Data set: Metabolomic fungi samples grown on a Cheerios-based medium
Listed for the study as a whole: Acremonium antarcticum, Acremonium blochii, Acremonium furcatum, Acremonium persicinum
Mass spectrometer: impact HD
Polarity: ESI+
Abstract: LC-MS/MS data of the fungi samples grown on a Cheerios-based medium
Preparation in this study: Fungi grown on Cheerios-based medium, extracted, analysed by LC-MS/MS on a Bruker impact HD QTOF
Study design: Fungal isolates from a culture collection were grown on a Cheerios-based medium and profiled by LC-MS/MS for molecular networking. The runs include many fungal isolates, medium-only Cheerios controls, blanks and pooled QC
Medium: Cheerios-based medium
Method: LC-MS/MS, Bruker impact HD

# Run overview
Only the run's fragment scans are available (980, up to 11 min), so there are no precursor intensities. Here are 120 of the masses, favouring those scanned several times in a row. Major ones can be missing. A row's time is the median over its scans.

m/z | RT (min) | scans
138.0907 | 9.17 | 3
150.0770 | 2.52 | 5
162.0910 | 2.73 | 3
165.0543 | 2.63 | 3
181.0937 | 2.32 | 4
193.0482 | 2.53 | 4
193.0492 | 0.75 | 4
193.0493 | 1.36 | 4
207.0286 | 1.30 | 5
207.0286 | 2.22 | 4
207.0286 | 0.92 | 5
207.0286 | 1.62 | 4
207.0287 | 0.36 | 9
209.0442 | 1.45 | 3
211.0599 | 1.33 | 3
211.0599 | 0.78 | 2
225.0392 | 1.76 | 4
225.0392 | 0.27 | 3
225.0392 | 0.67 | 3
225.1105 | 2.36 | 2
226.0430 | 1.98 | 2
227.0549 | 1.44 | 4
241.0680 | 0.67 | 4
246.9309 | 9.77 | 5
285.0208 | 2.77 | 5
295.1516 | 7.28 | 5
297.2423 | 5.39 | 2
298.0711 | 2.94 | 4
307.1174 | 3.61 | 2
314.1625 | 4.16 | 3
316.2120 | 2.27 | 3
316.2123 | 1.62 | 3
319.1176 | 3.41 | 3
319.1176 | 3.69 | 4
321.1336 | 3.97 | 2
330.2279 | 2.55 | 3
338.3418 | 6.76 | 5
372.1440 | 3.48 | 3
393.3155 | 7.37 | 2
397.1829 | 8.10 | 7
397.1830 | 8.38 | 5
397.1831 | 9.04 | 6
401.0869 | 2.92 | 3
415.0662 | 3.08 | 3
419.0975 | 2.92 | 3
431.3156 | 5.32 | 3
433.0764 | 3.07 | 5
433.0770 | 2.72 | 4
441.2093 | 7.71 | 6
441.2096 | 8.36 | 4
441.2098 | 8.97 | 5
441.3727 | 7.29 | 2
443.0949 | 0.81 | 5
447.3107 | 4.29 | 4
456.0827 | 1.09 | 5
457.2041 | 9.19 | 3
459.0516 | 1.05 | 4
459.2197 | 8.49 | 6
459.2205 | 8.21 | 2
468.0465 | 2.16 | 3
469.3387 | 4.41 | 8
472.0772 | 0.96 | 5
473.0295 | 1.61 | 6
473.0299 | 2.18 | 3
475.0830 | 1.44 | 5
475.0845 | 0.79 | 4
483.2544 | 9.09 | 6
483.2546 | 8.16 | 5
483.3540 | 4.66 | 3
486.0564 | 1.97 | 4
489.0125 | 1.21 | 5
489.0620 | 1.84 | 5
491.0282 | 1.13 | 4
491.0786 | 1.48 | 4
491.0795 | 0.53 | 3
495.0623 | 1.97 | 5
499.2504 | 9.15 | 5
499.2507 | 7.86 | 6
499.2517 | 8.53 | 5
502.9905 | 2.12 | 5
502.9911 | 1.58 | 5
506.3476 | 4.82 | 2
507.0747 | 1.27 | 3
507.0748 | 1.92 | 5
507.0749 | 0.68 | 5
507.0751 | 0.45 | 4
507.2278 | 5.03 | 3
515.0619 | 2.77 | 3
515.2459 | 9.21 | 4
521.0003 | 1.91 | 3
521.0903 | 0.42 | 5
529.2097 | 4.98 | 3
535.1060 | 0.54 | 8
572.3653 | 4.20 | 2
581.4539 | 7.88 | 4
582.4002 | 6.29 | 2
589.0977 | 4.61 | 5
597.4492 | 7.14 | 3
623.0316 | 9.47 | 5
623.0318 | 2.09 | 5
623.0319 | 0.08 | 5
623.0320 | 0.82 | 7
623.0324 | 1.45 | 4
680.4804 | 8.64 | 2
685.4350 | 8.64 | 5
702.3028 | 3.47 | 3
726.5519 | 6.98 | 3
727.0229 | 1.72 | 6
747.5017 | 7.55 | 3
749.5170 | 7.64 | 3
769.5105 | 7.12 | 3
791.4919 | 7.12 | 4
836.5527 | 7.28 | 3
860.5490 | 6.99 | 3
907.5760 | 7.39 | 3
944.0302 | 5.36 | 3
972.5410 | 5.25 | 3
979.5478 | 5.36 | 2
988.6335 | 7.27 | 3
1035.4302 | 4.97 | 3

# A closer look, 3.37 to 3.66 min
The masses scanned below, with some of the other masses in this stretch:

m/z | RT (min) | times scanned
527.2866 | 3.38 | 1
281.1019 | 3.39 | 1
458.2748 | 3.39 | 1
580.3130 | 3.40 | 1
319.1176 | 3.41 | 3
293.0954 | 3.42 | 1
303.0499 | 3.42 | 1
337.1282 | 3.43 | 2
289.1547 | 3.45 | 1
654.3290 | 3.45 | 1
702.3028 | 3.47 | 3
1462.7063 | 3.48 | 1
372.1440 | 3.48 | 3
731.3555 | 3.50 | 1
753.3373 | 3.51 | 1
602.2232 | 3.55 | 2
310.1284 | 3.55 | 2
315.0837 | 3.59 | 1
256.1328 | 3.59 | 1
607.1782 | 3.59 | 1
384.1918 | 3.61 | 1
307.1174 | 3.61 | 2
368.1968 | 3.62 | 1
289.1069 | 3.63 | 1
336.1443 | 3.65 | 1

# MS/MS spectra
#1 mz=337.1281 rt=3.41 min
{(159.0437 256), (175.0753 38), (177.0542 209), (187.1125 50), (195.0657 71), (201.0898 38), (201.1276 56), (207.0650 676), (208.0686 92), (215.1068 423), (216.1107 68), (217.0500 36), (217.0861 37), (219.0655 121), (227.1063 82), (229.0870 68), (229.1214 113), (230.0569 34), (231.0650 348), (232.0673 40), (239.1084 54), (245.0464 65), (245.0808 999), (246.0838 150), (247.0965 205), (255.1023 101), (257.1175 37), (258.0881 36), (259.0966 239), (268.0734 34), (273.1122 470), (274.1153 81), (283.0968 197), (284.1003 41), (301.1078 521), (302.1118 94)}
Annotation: [M+H]+ of C17H20O7; probably COc1c(C)c2c(c(O)c1CC=C(C)C(O)CC(=O)O)C(=O)OC2 or a near isomer.
Structure candidates for C17H20O7 [M+H]+, most likely first: COc1c(C)c2c(c(O)c1CC=C(C)C(O)CC(=O)O)C(=O)OC2: 10%; not listed: 90%
Fragment ions: 273.1122: C16H17O4+ loss of CH2O2 + H2O; 259.0966: C15H15O4+ loss of C2H6O3; 247.0965: C14H15O4+ loss of C3H6O3; 245.0808: C14H13O4+ loss of C3H8O3; 231.0650: C13H11O4+; 229.1214: C15H17O2+; 227.1063: C15H15O2+; 219.0655: C12H11O4+; 215.1068: C14H15O2+; 207.0650: C11H11O4+; 201.1276: C14H17O+; 177.0542: C10H9O3+; 159.0437: C10H7O2+

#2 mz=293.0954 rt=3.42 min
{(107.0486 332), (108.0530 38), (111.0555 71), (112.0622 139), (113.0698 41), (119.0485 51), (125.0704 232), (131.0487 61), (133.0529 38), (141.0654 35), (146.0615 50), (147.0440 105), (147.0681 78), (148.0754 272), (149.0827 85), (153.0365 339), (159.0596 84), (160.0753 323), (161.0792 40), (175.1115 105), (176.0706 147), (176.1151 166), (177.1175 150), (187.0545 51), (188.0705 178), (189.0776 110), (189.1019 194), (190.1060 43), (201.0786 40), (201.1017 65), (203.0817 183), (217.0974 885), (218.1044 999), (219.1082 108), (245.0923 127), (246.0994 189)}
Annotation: Ion C14H17N2O3S+, likely [M+H]+ of C14H16N2O3S; structure open.
Structure candidates for C14H16N2O3S [M+H]+, most likely first: CSC1C(=O)N(C)C(=Cc2ccc(O)cc2)C(=O)N1C (in silico): 19%; not listed: 81%
Fragment ions: 246.0994: C13H14N2O3+•; 245.0923: C13H13N2O3+ loss of CH4S; 218.1044: C12H14N2O2+•; 217.0974: C12H13N2O2+ loss of C2H4OS; 203.0817: C11H11N2O2+ loss of C3H6OS; 201.1017: C12H13N2O+ loss of C2H4O2S; 189.1019: C11H13N2O+; 189.0776: C11H11NO2+•; 188.0705: C11H10NO2+; 176.0706: C10H10NO2+; 175.1115: C12H15O+; 160.0753: C10H10NO+; 153.0365: C8H9OS+; 148.0754: C9H10NO+; 147.0440: C9H7O2+; 131.0487: C9H7O+; 125.0704: C6H9N2O+; 119.0485: C8H7O+; 113.0698: C5H9N2O+; 111.0555: C5H7N2O+; 107.0486: C7H7O+

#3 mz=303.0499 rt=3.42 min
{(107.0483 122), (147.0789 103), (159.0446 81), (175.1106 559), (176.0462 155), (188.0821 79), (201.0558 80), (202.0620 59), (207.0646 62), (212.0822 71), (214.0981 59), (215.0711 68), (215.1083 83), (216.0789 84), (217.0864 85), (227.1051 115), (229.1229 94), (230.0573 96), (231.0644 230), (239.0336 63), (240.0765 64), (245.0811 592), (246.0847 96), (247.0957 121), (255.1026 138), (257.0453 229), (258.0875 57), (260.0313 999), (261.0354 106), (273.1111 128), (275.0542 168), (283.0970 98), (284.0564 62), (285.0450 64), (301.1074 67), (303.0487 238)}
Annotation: Ion formula C15H11O7+; adduct and structure open.

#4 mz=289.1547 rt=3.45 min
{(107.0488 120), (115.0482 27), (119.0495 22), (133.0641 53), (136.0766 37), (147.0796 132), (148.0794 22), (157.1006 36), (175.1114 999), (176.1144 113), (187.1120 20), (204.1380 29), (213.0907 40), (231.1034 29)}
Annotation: Ion C16H21N2O3+, likely [M+H]+ of C16H20N2O3; structure open.
Fragment ions: 175.1114: C12H15O+; 147.0796: C10H11O+; 133.0641: C9H9O+; 107.0488: C7H7O+

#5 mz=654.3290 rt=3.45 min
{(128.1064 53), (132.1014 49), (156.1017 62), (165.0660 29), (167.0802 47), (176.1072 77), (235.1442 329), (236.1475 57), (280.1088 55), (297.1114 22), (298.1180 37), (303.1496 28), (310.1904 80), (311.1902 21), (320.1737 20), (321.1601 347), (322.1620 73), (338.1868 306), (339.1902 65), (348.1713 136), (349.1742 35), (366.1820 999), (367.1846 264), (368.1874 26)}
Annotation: Ion formula probably C37H44N5O6+. Another ion of the same compound would help confirm this.
Fragment ions: 348.1713: C23H24O3+•; 338.1868: C22H26O3+•; 310.1904: C19H24N3O+; 235.1442: C13H19N2O2+; 176.1072: C11H14NO+; 167.0802: C8H11N2O2+; 156.1017: C8H14NO2+; 132.1014: C6H14NO2+; 128.1064: C7H14NO+

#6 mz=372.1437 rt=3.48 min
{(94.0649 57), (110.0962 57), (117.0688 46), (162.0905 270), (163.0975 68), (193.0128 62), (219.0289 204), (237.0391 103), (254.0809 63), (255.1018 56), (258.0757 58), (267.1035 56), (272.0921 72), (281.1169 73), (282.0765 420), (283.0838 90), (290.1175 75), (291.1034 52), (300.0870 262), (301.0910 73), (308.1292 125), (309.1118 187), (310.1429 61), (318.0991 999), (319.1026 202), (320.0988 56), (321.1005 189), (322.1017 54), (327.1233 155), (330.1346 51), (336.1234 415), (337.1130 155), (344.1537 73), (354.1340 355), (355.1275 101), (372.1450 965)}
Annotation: Ion formula probably C20H22NO6+.

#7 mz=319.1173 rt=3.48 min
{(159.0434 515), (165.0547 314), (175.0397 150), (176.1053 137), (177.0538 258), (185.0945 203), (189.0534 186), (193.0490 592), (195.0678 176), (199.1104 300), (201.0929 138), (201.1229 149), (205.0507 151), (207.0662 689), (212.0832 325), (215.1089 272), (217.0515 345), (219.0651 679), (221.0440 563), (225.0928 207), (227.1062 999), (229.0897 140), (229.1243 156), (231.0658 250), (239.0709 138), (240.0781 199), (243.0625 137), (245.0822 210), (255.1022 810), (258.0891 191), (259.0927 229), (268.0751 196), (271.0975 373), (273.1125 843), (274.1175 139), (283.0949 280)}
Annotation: Elutes with scan 1, and together they fit one molecule, C17H20O7, as [M+H]+ there and [M+H-H2O]+ here. So this ion is probably C17H19O6+.

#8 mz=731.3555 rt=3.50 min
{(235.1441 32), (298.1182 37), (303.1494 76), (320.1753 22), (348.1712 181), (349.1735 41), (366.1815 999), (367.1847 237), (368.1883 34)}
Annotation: Ion formula probably C42H47N6O6+.
Fragment ions: 366.1815: C23H26O4+•; 348.1712: C23H24O3+•; 303.1494: C20H19N2O+

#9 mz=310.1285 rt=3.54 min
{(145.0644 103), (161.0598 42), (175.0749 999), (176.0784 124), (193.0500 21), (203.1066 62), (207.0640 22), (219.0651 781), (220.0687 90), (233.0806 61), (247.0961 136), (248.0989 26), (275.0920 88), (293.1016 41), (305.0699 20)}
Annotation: Ion C15H20NO6+, likely [M+NH4]+ of C15H16O6; structure open.
Structure candidates for C15H16O6 [M+NH4]+, most likely first: COc1c(C)c(OCC=C(C)C(=O)O)cc2c1COC2=O: 15%; COc1c(C)c2c(c(O)c1CC=C(C)C(=O)O)C(=O)OC2: 10%; COc1c(C)c2c(c3c1CC(C(C)C(=O)O)O3)C(=O)OC2 (in silico): 5%; not listed: 70%
Fragment ions: 293.1016: C15H17O6+ loss of NH3; 247.0961: C14H15O4+ loss of CH5NO2; 233.0806: C13H13O4+ loss of C2H7NO2; 219.0651: C12H11O4+ loss of C3H9NO2; 203.1066: C13H15O2+; 175.0749: C11H11O2+; 161.0598: C10H9O2+; 145.0644: C10H9O+

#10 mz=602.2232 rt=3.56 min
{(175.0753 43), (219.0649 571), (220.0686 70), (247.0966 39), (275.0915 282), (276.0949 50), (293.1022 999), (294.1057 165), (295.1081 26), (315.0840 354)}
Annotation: Ion formula probably C30H36NO12+. Another ion of the same compound would help confirm this.
Fragment ions: 293.1022: C15H17O6+; 275.0915: C15H15O5+; 219.0649: C12H11O4+; 175.0753: C11H11O2+

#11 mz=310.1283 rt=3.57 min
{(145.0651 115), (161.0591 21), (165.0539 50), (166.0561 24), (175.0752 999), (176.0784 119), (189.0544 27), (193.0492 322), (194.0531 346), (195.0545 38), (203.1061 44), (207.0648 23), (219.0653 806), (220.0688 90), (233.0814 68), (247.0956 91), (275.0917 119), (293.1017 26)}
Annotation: Ion C15H20NO6+, likely [M+NH4]+ of C15H16O6; structure open.
Structure candidates for C15H16O6 [M+NH4]+, most likely first: COc1c(C)c(OCC=C(C)C(=O)O)cc2c1COC2=O: 15%; COc1c(C)c2c(c(O)c1CC=C(C)C(=O)O)C(=O)OC2: 10%; COc1c(C)c2c(c3c1CC(C(C)C(=O)O)O3)C(=O)OC2 (in silico): 5%; not listed: 70%
Fragment ions: 247.0956: C14H15O4+ loss of CH5NO2; 219.0653: C12H11O4+ loss of C3H9NO2; 203.1061: C13H15O2+; 193.0492: C10H9O4+; 175.0752: C11H11O2+; 165.0539: C9H9O3+; 145.0651: C10H9O+

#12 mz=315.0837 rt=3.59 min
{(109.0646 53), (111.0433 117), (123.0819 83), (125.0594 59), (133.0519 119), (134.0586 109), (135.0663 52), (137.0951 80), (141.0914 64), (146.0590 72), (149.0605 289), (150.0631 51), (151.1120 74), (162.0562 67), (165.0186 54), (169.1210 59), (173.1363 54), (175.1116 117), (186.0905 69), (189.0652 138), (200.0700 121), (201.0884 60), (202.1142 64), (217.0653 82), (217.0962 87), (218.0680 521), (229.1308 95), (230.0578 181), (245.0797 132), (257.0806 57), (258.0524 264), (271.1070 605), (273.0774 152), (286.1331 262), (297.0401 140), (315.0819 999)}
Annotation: Elutes with scan 9, and together they fit one molecule, C15H16O6, as [M+NH4]+ there and [M+Na]+ here. The ion is then C15H16NaO6+.

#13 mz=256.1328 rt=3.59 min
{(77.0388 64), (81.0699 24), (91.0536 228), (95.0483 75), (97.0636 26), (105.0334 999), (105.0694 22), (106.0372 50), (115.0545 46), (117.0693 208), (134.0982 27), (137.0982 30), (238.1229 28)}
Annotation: Ion formula C16H18NO2+; adduct and structure open.
Fragment ions: 117.0693: C9H9+; 115.0545: C9H7+; 105.0334: C7H5O+; 95.0483: C6H7O+; 91.0536: C7H7+; 77.0388: C6H5+

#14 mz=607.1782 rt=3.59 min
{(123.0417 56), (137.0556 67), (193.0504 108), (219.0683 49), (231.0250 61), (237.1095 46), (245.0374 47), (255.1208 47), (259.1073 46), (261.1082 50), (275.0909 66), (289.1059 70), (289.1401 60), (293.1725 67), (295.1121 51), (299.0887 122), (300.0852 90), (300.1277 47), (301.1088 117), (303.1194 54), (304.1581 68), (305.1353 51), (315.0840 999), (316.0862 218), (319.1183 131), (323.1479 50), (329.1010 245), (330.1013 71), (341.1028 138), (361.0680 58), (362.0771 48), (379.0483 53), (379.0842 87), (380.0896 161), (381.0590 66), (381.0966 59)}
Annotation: Comes out with scan 9, and the two masses fit one molecule, C15H16O6, as [M+NH4]+ there and [2M+Na]+ here. So this ion is probably C30H32NaO12+.
Fragment ions: 381.0966: C21H17O7+; 381.0590: C20H13O8+; 379.0842: C12H20NaO12+; 361.0680: C19H14NaO6+; 329.1010: C18H17O6+; 323.1479: C17H23O6+; 315.0840: C15H16NaO6+; 305.1353: C15H22NaO5+; 303.1194: C15H20NaO5+; 299.0887: C15H16NaO5+; 289.1401: C15H22NaO4+; 289.1059: C16H17O5+; 275.0909: C15H15O5+; 261.1082: C13H18NaO4+; 237.1095: C11H18NaO4+; 231.0250: C10H8NaO5+; 123.0417: C5H8NaO2+

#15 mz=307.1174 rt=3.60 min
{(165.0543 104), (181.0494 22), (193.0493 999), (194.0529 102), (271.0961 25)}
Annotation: Ion C16H19O6+, likely [M+H]+ of C16H18O6; structure open.
Structure candidates for C16H18O6 [M+H]+, most likely first: 6-O-Desmethyl-mycophenolic acid, CC(=CCc1c(O)c(C)c2c(c1O)C(=O)OC2)CCC(=O)O: 13%; Cc1c(O)c2c(c3c1COC3=O)OC(C)(CCC(=O)O)CC2: 6%; COc1cc2c(c(O)c1CC=C(C)CCC(=O)O)C(=O)OC2: 4%; Cc1c2c(c(O)c3c1OC(C)(CCC(=O)O)CC3)C(=O)OC2: 4%; not listed: 73%
Fragment ions: 193.0493: C10H9O4+; 165.0543: C9H9O3+

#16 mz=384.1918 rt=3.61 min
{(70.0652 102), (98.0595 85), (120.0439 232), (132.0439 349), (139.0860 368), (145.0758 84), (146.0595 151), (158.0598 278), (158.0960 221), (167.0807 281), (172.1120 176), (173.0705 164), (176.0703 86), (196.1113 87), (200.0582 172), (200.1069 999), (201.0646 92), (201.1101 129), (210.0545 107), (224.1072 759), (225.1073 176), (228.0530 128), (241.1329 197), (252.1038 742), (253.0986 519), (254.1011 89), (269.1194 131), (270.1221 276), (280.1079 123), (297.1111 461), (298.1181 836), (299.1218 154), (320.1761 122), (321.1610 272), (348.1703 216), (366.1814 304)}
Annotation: Ion C21H26N3O4+, likely [M+H]+ of C21H25N3O4; structure open.
Structure candidates for C21H25N3O4 [M+H]+, most likely first: C=CC(C)(C)C12Nc3ccccc3C1(O)CC1(O)C(=O)N3CCCC3C(=O)N12 (in silico): 6%; CC(C)CC1N2C(=O)C3CCCN3C(=O)C2(O)CC12C(=O)Nc1ccccc12: 3%; C=CC(C)(C)C1(CC2(O)NC(=O)C3CCCN3C2=O)C(=O)Nc2ccccc21 (in silico): 3%; not listed: 88%
Fragment ions: 366.1814: C21H24N3O3+ loss of H2O; 348.1703: C21H22N3O2+ loss of 2 H2O; 298.1181: C16H16N3O3+ loss of C5H10O; 297.1111: C18H17O4+ loss of C3H9N3; 280.1079: C16H14N3O2+; 270.1221: C15H16N3O2+; 269.1194: C20H15N+•; 241.1329: C15H17N2O+; 228.0530: C12H8N2O3+•; 224.1072: C15H14NO+; 210.0545: C13H8NO2+; 201.0646: C11H9N2O2+; 200.1069: C13H14NO+; 200.0582: C11H8N2O2+•; 196.1113: C14H14N+; 176.0703: C10H10NO2+; 173.0705: C10H9N2O+; 172.1120: C12H14N+; 167.0807: C8H11N2O2+; 158.0960: C11H12N+; 158.0598: C10H8NO+; 146.0595: C9H8NO+; 145.0758: C9H9N2+; 139.0860: C7H11N2O+; 132.0439: C8H6NO+; 120.0439: C7H6NO+; 98.0595: C5H8NO+; 70.0652: C4H8N+

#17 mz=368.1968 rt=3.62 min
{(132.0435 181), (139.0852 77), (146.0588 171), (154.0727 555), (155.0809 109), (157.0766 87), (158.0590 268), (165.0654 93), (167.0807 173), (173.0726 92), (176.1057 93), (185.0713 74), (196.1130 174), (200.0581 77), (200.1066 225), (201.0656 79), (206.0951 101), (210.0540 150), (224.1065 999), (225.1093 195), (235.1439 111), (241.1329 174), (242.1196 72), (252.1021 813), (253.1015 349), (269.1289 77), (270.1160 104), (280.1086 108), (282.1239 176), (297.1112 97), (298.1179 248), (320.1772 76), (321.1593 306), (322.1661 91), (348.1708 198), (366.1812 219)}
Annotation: Ion formula probably C21H26N3O3+.
Fragment ions: 321.1593: C20H21N2O2+ loss of CH5NO; 298.1179: C16H16N3O3+ loss of C5H10; 280.1086: C18H16O3+•; 253.1015: C20H13+; 252.1021: C16H14NO2+; 241.1329: C15H17N2O+; 235.1439: C13H19N2O2+; 224.1065: C15H14NO+; 210.0540: C13H8NO2+; 206.0951: C15H12N+; 201.0656: C11H9N2O2+; 200.1066: C13H14NO+; 185.0713: C11H9N2O+; 176.1057: C11H14NO+; 167.0807: C8H11N2O2+; 165.0654: C8H9N2O2+; 158.0590: C10H8NO+; 157.0766: C10H9N2+; 155.0809: C7H11N2O2+; 154.0727: C7H10N2O2+•; 146.0588: C9H8NO+; 132.0435: C8H6NO+

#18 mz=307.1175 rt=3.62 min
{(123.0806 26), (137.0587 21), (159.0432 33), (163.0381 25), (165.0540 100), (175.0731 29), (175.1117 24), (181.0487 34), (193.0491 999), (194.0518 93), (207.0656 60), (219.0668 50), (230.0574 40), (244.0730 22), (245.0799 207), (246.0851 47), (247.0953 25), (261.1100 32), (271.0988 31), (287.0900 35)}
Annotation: Ion C16H19O6+, likely [M+H]+ of C16H18O6; structure open.
Structure candidates for C16H18O6 [M+H]+, most likely first: 6-O-Desmethyl-mycophenolic acid, CC(=CCc1c(O)c(C)c2c(c1O)C(=O)OC2)CCC(=O)O: 25%; Strobilol P, COc1c(CC=C(C)COC(C)=O)c(O)cc2c1COC2=O: 17%; COc1cc2c(c(O)c1CC=C(C)CCC(=O)O)C(=O)OC2: 11%; COc1c(C)c2c(c(O)c1CCCC=CC(=O)O)C(=O)OC2: 6%; COc1c(C)c2c(c3c1CCC(C)(CC(=O)O)O3)C(=O)OC2: 4%; not listed: 37%
Fragment ions: 245.0799: C14H13O4+ loss of C2H6O2; 207.0656: C11H11O4+; 193.0491: C10H9O4+; 165.0540: C9H9O3+

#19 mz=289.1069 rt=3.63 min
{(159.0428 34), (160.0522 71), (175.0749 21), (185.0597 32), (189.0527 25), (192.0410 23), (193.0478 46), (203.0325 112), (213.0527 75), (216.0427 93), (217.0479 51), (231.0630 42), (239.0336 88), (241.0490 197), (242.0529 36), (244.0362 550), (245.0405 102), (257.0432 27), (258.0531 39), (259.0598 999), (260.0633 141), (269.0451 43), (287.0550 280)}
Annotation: Ion C16H17O5+, likely [M+H]+ of C16H16O5; structure open.
Structure candidates for C16H16O5 [M+H]+, most likely first: 5,10-dimethoxy-2,2-dimethylpyrano[3,2-g]chromen-8-one, COc1c2c(c(OC)c3oc(=O)ccc13)OC(C)(C)C=C2: 44%; 1,2,3,4-tetramethoxydibenzofuran, COc1c(OC)c(OC)c2c(oc3ccccc32)c1OC: 12%; 4,9-dimethoxy-7-propan-2-ylfuro[3,2-g]chromen-5-one, COc1c2occc2c(OC)c2c(=O)cc(C(C)C)oc12: 7%; not listed: 37%
Fragment ions: 259.0598: C14H11O5+ loss of C2H6; 241.0490: C14H9O4+; 203.0325: C11H7O4+ loss of C5H10O

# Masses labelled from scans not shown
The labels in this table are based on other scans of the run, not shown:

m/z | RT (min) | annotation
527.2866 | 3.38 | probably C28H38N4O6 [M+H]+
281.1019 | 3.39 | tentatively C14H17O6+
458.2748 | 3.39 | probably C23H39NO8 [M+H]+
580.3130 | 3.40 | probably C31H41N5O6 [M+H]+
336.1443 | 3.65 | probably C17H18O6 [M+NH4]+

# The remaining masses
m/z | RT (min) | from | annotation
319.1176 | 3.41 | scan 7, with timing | probably [M+H-H2O]+ of the molecule that gives 337.1282 (C17H20O7)
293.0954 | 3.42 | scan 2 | probably C14H16N2O3S [M+H]+
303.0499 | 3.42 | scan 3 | probably C15H11O7+
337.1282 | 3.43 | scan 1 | likely COc1c(C)c2c(c(O)c1CC=C(C)C(O)CC(=O)O)C(=O)OC2 or an isomer, C17H20O7 [M+H]+
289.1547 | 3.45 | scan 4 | probably C16H20N2O3 [M+H]+
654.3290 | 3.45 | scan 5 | tentatively C37H44N5O6+
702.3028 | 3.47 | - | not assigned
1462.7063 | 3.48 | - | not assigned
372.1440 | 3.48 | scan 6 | tentatively C20H22NO6+
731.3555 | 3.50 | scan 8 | tentatively C42H47N6O6+
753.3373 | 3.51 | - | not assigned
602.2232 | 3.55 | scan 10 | tentatively C30H36NO12+
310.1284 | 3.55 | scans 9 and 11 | probably C15H16O6 [M+NH4]+
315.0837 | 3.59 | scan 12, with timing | probably [M+Na]+ of the molecule that gives 310.1284 (C15H16O6)
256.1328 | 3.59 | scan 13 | C16H18NO2+
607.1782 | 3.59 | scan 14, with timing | probably [2M+Na]+ of the molecule that gives 310.1284 (C15H16O6)
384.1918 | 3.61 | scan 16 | probably C21H25N3O4 [M+H]+
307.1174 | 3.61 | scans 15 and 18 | probably C16H18O6 [M+H]+
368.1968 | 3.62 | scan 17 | tentatively C21H26N3O3+
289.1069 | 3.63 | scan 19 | probably C16H16O5 [M+H]+

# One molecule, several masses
- At 3.43 min, 2 masses probably come from one molecule, likely COc1c(C)c2c(c(O)c1CC=C(C)C(O)CC(=O)O)C(=O)OC2 or an isomer (C17H20O7): 337.1282 [M+H]+ and 319.1176 [M+H-H2O]+.
- At 3.55 min, 3 masses probably come from one molecule, C15H16O6: 310.1284 [M+NH4]+, 315.0837 [M+Na]+ and 607.1782 [2M+Na]+.